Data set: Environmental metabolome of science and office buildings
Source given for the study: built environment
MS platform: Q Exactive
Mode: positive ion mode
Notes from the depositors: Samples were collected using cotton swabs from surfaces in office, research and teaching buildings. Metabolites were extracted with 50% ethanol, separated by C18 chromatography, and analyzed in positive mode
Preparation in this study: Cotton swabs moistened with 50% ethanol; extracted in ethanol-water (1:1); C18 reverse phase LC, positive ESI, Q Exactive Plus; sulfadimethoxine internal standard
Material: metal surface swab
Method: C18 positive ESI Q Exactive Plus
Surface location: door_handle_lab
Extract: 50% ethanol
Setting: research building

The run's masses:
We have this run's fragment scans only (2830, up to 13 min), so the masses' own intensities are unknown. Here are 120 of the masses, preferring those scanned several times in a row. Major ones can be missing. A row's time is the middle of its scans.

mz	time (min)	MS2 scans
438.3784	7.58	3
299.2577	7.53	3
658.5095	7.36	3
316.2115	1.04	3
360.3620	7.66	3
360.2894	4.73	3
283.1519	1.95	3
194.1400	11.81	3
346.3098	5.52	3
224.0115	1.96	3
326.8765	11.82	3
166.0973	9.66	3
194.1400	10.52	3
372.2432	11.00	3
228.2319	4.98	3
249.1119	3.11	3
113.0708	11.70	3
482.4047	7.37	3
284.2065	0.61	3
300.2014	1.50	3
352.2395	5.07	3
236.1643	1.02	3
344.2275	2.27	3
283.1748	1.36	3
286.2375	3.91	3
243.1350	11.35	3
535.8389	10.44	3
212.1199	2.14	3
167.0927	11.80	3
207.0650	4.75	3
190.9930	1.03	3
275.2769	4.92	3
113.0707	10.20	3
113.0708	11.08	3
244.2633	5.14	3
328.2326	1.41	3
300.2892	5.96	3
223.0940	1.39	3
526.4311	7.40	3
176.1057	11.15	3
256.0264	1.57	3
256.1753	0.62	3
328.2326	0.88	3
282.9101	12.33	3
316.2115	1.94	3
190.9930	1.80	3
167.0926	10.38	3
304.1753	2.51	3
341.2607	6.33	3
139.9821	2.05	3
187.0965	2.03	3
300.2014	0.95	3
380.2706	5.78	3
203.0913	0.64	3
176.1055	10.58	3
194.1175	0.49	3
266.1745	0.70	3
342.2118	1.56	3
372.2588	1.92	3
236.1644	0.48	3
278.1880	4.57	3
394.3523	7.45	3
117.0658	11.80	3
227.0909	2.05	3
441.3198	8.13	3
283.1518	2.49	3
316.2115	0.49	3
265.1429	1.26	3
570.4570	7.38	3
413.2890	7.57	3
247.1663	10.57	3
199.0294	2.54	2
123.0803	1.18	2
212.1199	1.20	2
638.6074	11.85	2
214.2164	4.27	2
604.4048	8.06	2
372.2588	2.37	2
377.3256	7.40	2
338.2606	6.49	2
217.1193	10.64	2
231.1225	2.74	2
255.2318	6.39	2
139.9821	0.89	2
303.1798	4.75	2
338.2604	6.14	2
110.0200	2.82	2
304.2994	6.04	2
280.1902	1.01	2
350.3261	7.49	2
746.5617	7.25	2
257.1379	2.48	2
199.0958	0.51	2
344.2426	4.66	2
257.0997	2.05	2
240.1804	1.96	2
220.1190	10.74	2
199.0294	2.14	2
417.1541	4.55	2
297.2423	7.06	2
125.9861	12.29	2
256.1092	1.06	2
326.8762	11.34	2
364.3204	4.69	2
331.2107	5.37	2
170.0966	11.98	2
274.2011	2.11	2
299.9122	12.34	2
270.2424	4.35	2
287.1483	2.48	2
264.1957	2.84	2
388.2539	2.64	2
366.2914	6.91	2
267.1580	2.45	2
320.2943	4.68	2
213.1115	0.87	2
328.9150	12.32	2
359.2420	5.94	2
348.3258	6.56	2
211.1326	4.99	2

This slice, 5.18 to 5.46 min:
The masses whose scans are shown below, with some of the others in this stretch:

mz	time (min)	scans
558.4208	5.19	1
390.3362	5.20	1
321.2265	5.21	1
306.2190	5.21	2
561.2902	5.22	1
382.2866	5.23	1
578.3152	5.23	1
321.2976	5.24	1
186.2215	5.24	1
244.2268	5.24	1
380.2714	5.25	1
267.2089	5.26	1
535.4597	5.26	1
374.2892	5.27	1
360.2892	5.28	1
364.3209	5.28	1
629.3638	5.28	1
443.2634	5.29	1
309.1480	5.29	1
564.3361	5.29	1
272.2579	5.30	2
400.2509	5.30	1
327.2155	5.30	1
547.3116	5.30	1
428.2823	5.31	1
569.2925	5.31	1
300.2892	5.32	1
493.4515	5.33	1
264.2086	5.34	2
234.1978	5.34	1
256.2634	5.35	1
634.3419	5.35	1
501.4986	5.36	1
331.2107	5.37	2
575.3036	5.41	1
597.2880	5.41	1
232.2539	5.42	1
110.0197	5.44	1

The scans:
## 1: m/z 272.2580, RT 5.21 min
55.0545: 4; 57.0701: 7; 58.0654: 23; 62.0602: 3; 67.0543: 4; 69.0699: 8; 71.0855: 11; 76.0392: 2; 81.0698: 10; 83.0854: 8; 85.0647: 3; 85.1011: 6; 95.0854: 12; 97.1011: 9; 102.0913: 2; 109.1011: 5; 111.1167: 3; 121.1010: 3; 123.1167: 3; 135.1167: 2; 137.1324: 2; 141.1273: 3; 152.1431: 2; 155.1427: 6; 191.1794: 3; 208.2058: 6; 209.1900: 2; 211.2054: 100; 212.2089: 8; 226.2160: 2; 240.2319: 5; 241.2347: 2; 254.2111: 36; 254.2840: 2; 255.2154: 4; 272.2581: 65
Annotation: The ion is C16H34NO2+. This scan alone may not settle the call.
Fragment ions: 57.0701 C4H9+; 69.0699 C5H9+; 71.0855 C5H11+; 81.0698 C6H9+; 83.0854 C6H11+ (loss of C10H23NO2); 85.1011 C6H13+ (loss of C10H21NO2); 95.0854 C7H11+; 97.1011 C7H13+ (loss of C9H21NO2); 109.1011 C8H13+; 155.1427 C10H19O+ (loss of C6H15NO); 208.2058 C14H26N+; 211.2054 C14H27O+ (loss of C2H7NO); 240.2319 C15H30NO+ (loss of CH4O); 272.2581 C16H34NO2+ precursor

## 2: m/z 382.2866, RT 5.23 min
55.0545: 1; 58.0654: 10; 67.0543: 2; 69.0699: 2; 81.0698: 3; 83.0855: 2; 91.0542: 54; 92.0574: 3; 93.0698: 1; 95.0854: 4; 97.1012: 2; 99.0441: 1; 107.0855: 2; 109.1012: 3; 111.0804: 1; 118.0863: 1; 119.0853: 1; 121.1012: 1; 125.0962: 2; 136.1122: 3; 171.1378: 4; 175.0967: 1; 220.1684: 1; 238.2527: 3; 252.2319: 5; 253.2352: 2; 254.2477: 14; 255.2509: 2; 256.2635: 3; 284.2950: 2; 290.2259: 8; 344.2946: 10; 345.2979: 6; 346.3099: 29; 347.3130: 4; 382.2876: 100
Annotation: Losses from the precursor: HCl to 346.3099. Small ions: 171.1378 C10H19O2+, 109.1012 C8H13+, 95.0854 C7H11+, 91.0542 C7H7+, 81.0698 C6H9+, 58.0654 C3H8N+. Formula: undetermined. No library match.

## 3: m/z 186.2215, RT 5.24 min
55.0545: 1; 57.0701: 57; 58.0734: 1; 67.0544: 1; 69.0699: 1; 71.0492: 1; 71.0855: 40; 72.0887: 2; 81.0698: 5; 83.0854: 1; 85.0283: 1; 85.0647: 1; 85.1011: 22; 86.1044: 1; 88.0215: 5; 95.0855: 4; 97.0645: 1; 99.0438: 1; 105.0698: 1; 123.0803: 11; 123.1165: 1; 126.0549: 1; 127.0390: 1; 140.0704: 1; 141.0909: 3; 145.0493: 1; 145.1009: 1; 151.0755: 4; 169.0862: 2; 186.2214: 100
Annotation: The ion is C12H28N+. Likely class: Organonitrogen compounds.
Fragment ions: 57.0701 C4H9+ (loss of C8H19N); 71.0855 C5H11+ (loss of C7H17N); 85.1011 C6H13+ (loss of C6H15N); 186.2214 C12H28N+ precursor

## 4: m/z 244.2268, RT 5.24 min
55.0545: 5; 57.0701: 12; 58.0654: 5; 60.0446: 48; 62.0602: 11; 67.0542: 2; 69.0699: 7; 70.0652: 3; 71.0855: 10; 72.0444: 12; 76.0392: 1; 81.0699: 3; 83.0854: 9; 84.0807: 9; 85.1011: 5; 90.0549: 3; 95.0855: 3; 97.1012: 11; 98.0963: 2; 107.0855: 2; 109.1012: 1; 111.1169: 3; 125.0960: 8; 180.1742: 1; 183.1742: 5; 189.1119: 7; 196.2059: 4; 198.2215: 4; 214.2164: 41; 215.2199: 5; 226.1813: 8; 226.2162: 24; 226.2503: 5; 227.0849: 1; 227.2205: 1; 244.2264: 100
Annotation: Ion C14H30NO2+, likely [M+H]+ of C14H29NO2; structure open.
Fragment ions: 55.0545 C4H7+ (loss of C10H23NO2); 57.0701 C4H9+ (loss of C10H21NO2); 58.0654 C3H8N+ (loss of C11H22O2); 60.0446 C2H6NO+ (loss of C12H24O); 62.0602 C2H8NO+ (loss of C12H22O); 67.0542 C5H7+; 69.0699 C5H9+ (loss of C9H21NO2); 70.0652 C4H8N+ (loss of C10H22O2); 71.0855 C5H11+ (loss of C9H19NO2); 72.0444 C3H6NO+ (loss of C11H24O); 81.0699 C6H9+; 83.0854 C6H11+ (loss of C8H19NO2); 84.0807 C5H10N+ (loss of C9H20O2); 85.1011 C6H13+ (loss of C8H17NO2); 90.0549 C3H8NO2+ (loss of C11H22); 95.0855 C7H11+; 97.1012 C7H13+ (loss of C7H17NO2); 98.0963 C6H12N+ (loss of C8H18O2); 111.1169 C8H15+ (loss of C6H15NO2); 125.0960 C8H13O+; 183.1742 C12H23O+ (loss of C2H7NO); 196.2059 C13H26N+ (loss of CH4O2); 198.2215 C13H28N+ (loss of CH2O2); 214.2164 C13H28NO+ (loss of CH2O); 226.2162 C14H28NO+ (loss of H2O); 244.2264 C14H30NO2+ precursor

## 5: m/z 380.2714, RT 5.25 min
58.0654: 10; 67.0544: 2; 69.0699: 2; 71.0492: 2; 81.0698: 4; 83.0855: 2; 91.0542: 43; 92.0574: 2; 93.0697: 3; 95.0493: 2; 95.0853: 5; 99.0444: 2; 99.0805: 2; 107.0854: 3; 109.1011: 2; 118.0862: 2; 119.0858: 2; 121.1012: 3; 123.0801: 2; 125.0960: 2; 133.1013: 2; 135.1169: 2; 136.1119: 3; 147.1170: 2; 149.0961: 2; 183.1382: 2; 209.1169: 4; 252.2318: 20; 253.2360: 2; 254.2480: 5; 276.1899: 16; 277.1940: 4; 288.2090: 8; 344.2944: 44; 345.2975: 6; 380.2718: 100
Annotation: Losses from the precursor: HCl to 344.2944. Small ions: 136.1119 C9H14N+, 125.0960 C8H13O+, 121.1012 C9H13+, 109.1011 C8H13+, 107.0854 C8H11+, 95.0853 C7H11+, 93.0697 C7H9+, 91.0542 C7H7+, 81.0698 C6H9+, 58.0654 C3H8N+. Formula: undetermined. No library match.

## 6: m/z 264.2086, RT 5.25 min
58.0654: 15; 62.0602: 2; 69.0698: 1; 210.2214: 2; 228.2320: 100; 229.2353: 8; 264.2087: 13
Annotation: Ion C14H31ClNO+, likely [M+H]+ of C14H30ClNO; structure open.
Fragment ions: 58.0654 C3H8N+; 228.2320 C14H30NO+ (loss of HCl); 264.2087 C14H31ClNO+ precursor

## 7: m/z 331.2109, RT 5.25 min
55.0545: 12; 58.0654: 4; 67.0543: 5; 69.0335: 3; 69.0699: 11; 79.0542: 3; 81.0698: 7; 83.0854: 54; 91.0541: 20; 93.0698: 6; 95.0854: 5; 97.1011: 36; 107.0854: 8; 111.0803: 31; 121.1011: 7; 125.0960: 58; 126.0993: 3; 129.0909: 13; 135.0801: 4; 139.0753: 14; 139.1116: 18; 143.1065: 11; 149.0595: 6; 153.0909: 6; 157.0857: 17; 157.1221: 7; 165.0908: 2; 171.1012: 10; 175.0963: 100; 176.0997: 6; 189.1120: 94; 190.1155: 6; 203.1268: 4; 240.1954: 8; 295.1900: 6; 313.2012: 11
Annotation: Ion C17H31O6+, likely [M+H]+ of C17H30O6; structure open.
Fragment ions: 55.0545 C4H7+; 67.0543 C5H7+; 69.0699 C5H9+; 81.0698 C6H9+; 83.0854 C6H11+; 91.0541 C7H7+; 93.0698 C7H9+; 95.0854 C7H11+; 97.1011 C7H13+; 107.0854 C8H11+; 111.0803 C7H11O+; 121.1011 C9H13+; 125.0960 C8H13O+; 129.0909 C7H13O2+; 139.0753 C8H11O2+ (loss of C9H20O4); 139.1116 C9H15O+ (loss of C8H16O5); 143.1065 C8H15O2+ (loss of C9H16O4); 149.0595 C9H9O2+; 153.0909 C9H13O2+ (loss of C8H18O4); 157.0857 C8H13O3+ (loss of C9H18O3); 157.1221 C9H17O2+ (loss of C8H14O4); 171.1012 C9H15O3+ (loss of C8H16O3); 175.0963 C8H15O4+ (loss of C9H16O2); 189.1120 C9H17O4+ (loss of C8H14O2); 295.1900 C17H27O4+ (loss of 2 H2O); 313.2012 C17H29O5+ (loss of H2O)

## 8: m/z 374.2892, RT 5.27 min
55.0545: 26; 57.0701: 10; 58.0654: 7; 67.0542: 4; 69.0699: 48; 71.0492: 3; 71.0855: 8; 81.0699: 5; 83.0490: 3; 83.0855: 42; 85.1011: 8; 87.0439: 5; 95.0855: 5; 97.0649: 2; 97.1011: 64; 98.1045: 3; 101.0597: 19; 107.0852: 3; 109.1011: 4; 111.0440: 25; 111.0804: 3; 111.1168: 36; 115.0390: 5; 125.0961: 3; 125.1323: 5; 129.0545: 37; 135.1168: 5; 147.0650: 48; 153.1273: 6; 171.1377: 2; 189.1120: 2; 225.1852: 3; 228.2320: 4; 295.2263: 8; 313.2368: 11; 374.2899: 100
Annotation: Best ion formula, uncertain: C20H40NO5+.
Fragment ions: 55.0545 C4H7+; 57.0701 C4H9+; 58.0654 C3H8N+; 67.0542 C5H7+; 69.0699 C5H9+; 71.0492 C4H7O+; 71.0855 C5H11+; 81.0699 C6H9+; 83.0490 C5H7O+; 83.0855 C6H11+; 85.1011 C6H13+; 87.0439 C4H7O2+; 95.0855 C7H11+; 97.1011 C7H13+; 101.0597 C5H9O2+; 107.0852 C8H11+; 109.1011 C8H13+; 111.0440 C6H7O2+; 111.0804 C7H11O+; 111.1168 C8H15+; 115.0390 C5H7O3+; 125.0961 C8H13O+; 125.1323 C9H17+; 129.0545 C6H9O3+; 135.1168 C10H15+; 147.0650 C6H11O4+; 153.1273 C10H17O+; 228.2320 C14H30NO+ (loss of C6H10O4); 295.2263 C18H31O3+; 313.2368 C18H33O4+ (loss of C2H7NO); 374.2899 C20H40NO5+ precursor

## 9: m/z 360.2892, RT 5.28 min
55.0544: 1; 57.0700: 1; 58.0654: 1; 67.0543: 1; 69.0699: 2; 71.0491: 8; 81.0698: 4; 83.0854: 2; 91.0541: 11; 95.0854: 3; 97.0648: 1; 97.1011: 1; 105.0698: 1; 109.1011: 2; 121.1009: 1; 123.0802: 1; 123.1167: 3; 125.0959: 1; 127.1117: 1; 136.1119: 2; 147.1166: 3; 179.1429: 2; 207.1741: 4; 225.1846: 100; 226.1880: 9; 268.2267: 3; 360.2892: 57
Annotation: The ion is C23H38NO2+. Likely class: Benzene and substituted derivatives.
Fragment ions: 71.0491 C4H7O+; 91.0541 C7H7+; 225.1846 C14H25O2+ (loss of C9H13N); 360.2892 C23H38NO2+ precursor

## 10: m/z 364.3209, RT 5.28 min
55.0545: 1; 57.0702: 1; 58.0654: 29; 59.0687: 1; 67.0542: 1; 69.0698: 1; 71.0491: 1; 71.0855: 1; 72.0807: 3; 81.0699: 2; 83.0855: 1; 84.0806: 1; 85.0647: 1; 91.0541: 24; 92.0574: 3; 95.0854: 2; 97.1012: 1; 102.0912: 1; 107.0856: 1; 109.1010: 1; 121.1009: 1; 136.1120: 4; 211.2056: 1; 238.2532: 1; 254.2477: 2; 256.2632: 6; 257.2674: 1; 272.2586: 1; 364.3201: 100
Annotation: The ion is C23H42NO2+. Likely class: Benzene and substituted derivatives.
Fragment ions: 58.0654 C3H8N+; 69.0698 C5H9+; 72.0807 C4H10N+; 81.0699 C6H9+; 91.0541 C7H7+; 95.0854 C7H11+; 102.0912 C5H12NO+; 109.1010 C8H13+; 136.1120 C9H14N+; 238.2532 C16H32N+ (loss of C7H10O2); 254.2477 C16H32NO+ (loss of C7H10O); 256.2632 C16H34NO+ (loss of C7H8O); 272.2586 C16H34NO2+ (loss of C7H8); 364.3201 C23H42NO2+ precursor

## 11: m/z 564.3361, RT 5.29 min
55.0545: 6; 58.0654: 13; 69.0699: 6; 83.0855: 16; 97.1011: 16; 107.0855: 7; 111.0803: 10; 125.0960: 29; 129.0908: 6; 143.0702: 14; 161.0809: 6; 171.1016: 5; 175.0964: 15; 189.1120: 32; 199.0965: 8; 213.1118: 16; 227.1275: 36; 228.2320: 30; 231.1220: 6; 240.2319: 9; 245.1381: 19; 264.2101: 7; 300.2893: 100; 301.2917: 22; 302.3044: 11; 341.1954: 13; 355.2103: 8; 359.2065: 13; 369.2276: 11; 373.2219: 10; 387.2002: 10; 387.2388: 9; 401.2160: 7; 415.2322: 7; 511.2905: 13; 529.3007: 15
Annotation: The ion is C27H50NO11+.
Fragment ions: 55.0545 C4H7+; 69.0699 C5H9+; 83.0855 C6H11+; 97.1011 C7H13+; 107.0855 C8H11+; 111.0803 C7H11O+; 125.0960 C8H13O+; 129.0908 C7H13O2+; 143.0702 C7H11O3+; 161.0809 C7H13O4+; 171.1016 C9H15O3+; 175.0964 C8H15O4+; 189.1120 C9H17O4+; 199.0965 C10H15O4+; 213.1118 C11H17O4+; 227.1275 C12H19O4+; 228.2320 C14H30NO+; 231.1220 C11H19O5+; 240.2319 C15H30NO+; 245.1381 C12H21O5+; 300.2893 C18H38NO2+; 302.3044 C18H40NO2+; 341.1954 C18H29O6+; 355.2103 C19H31O6+; 359.2065 C18H31O7+; 369.2276 C20H33O6+ (loss of C7H17NO5); 373.2219 C19H33O7+ (loss of C8H17NO4); 387.2002 C19H31O8+ (loss of C8H19NO3); 401.2160 C20H33O8+ (loss of C7H17NO3); 415.2322 C21H35O8+ (loss of C6H15NO3); 511.2905 C27H43O9+ (loss of 2 H2O + NH3); 529.3007 C27H45O10+ (loss of H2O + NH3)

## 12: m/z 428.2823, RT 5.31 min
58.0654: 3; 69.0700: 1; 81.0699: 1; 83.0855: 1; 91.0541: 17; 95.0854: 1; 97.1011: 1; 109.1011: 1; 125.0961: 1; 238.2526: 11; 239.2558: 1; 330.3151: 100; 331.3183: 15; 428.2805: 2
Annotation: Formula candidates: C23H42NO4S+ 0.63. If right, neutral C23H41NO4S, [M+H]+. Under C23H42NO4S+: fragments: 330.3151 C23H40N+, 238.2526 C16H32N+, 91.0541 C7H7+. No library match.

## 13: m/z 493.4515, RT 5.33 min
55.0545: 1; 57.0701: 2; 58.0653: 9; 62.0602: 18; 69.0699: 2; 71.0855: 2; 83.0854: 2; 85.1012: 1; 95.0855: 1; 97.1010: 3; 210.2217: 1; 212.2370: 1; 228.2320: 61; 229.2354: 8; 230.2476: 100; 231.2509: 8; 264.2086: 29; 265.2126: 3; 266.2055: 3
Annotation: Small ions: 62.0602 C2H8NO+, 58.0653 C3H8N+. Formula: undetermined. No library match.

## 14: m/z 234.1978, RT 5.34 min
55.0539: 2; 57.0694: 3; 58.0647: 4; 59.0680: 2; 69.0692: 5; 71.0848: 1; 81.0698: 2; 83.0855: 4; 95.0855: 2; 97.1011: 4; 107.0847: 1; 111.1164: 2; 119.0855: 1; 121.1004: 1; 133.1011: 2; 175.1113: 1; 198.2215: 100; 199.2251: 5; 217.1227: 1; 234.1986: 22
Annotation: Ion C13H29ClN+, likely [M+H]+ of C13H28ClN; structure open. Likely class: Organonitrogen compounds.
Fragment ions: 58.0647 C3H8N+ (loss of C10H21Cl); 69.0692 C5H9+; 83.0855 C6H11+; 198.2215 C13H28N+ (loss of HCl); 234.1986 C13H29ClN+ precursor

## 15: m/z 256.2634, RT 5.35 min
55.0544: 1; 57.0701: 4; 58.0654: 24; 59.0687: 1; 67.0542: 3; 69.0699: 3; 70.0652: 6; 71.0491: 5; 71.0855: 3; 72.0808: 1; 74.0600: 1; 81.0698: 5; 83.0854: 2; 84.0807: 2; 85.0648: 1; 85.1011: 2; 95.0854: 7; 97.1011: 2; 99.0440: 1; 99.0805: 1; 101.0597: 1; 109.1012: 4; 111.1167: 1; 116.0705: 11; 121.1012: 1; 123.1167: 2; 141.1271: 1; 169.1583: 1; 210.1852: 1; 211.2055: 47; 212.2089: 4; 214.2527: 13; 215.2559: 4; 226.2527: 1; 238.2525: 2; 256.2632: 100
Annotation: The ion is C16H34NO+.
Fragment ions: 57.0701 C4H9+ (loss of C12H25NO); 58.0654 C3H8N+ (loss of C13H26O); 67.0542 C5H7+; 69.0699 C5H9+ (loss of C11H25NO); 70.0652 C4H8N+ (loss of C12H26O); 71.0491 C4H7O+ (loss of C12H27N); 71.0855 C5H11+ (loss of C11H23NO); 81.0698 C6H9+; 83.0854 C6H11+ (loss of C10H23NO); 84.0807 C5H10N+ (loss of C11H24O); 95.0854 C7H11+; 109.1012 C8H13+; 211.2055 C14H27O+ (loss of C2H7N); 214.2527 C14H32N+ (loss of C2H2O); 238.2525 C16H32N+ (loss of H2O); 256.2632 C16H34NO+ precursor

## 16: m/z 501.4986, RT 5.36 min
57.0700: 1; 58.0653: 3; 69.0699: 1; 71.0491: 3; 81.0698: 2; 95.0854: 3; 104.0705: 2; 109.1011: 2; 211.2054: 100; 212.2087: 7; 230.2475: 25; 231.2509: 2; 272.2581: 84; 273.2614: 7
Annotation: Formula candidates: C30H65N2O3+ 0.83. If right, neutral C30H64N2O3, [M+H]+. Under C30H65N2O3+: assigned ions: 272.2581 C16H34NO2+, 230.2475 C14H32NO+, 211.2054 C14H27O+. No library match.

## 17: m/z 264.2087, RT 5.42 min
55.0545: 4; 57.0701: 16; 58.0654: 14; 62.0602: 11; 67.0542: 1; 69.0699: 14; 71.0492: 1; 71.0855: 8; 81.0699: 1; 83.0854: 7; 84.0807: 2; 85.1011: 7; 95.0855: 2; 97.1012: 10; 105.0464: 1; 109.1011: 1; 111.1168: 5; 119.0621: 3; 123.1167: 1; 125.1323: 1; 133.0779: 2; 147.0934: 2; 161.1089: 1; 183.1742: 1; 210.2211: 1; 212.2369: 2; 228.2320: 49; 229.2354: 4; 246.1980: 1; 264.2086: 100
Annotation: Ion C14H31ClNO+, likely [M+H]+ of C14H30ClNO; structure open. This scan alone may not settle the call.
Fragment ions: 55.0545 C4H7+; 57.0701 C4H9+; 58.0654 C3H8N+; 62.0602 C2H8NO+; 69.0699 C5H9+; 71.0855 C5H11+ (loss of C9H20ClNO); 83.0854 C6H11+; 84.0807 C5H10N+; 85.1011 C6H13+ (loss of C8H18ClNO); 97.1012 C7H13+; 111.1168 C8H15+; 119.0621 C6H12Cl+ (loss of C8H19NO); 133.0779 C7H14Cl+ (loss of C7H17NO); 228.2320 C14H30NO+ (loss of HCl); 264.2086 C14H31ClNO+ precursor

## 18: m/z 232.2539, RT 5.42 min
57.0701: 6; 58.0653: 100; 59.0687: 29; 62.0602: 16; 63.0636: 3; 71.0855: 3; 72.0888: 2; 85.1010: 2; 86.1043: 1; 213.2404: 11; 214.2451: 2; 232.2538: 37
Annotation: Formula: undetermined. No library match.

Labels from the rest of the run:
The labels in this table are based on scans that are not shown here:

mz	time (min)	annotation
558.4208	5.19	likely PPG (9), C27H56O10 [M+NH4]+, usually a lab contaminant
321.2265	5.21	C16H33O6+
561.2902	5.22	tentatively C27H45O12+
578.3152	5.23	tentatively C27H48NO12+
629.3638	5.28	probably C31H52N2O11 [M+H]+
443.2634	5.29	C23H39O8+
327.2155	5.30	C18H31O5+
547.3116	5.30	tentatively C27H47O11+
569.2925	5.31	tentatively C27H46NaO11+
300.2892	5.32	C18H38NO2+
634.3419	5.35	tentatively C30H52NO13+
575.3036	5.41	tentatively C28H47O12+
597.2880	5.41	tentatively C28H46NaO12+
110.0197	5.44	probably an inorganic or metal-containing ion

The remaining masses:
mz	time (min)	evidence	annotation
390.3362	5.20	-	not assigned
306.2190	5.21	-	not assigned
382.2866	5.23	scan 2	not assigned
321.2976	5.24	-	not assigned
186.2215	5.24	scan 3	C12H28N+
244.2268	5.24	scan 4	probably C14H29NO2 [M+H]+
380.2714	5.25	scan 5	not assigned
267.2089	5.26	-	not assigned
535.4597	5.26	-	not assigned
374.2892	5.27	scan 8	tentatively C20H40NO5+
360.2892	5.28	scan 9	C23H38NO2+
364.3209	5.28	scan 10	C23H42NO2+
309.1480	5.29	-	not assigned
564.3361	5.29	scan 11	C27H50NO11+
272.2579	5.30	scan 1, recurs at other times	probably C16H34NO2+ (perhaps background, or a peak's tail)
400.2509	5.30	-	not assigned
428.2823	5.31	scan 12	not assigned
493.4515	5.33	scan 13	not assigned
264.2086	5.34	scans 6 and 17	probably C14H30ClNO [M+H]+
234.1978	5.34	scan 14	probably C13H28ClN [M+H]+
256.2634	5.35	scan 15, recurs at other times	C16H34NO+ (perhaps background, or a peak's tail)
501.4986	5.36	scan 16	not assigned
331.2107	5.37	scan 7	probably C17H30O6 [M+H]+
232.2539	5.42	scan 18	not assigned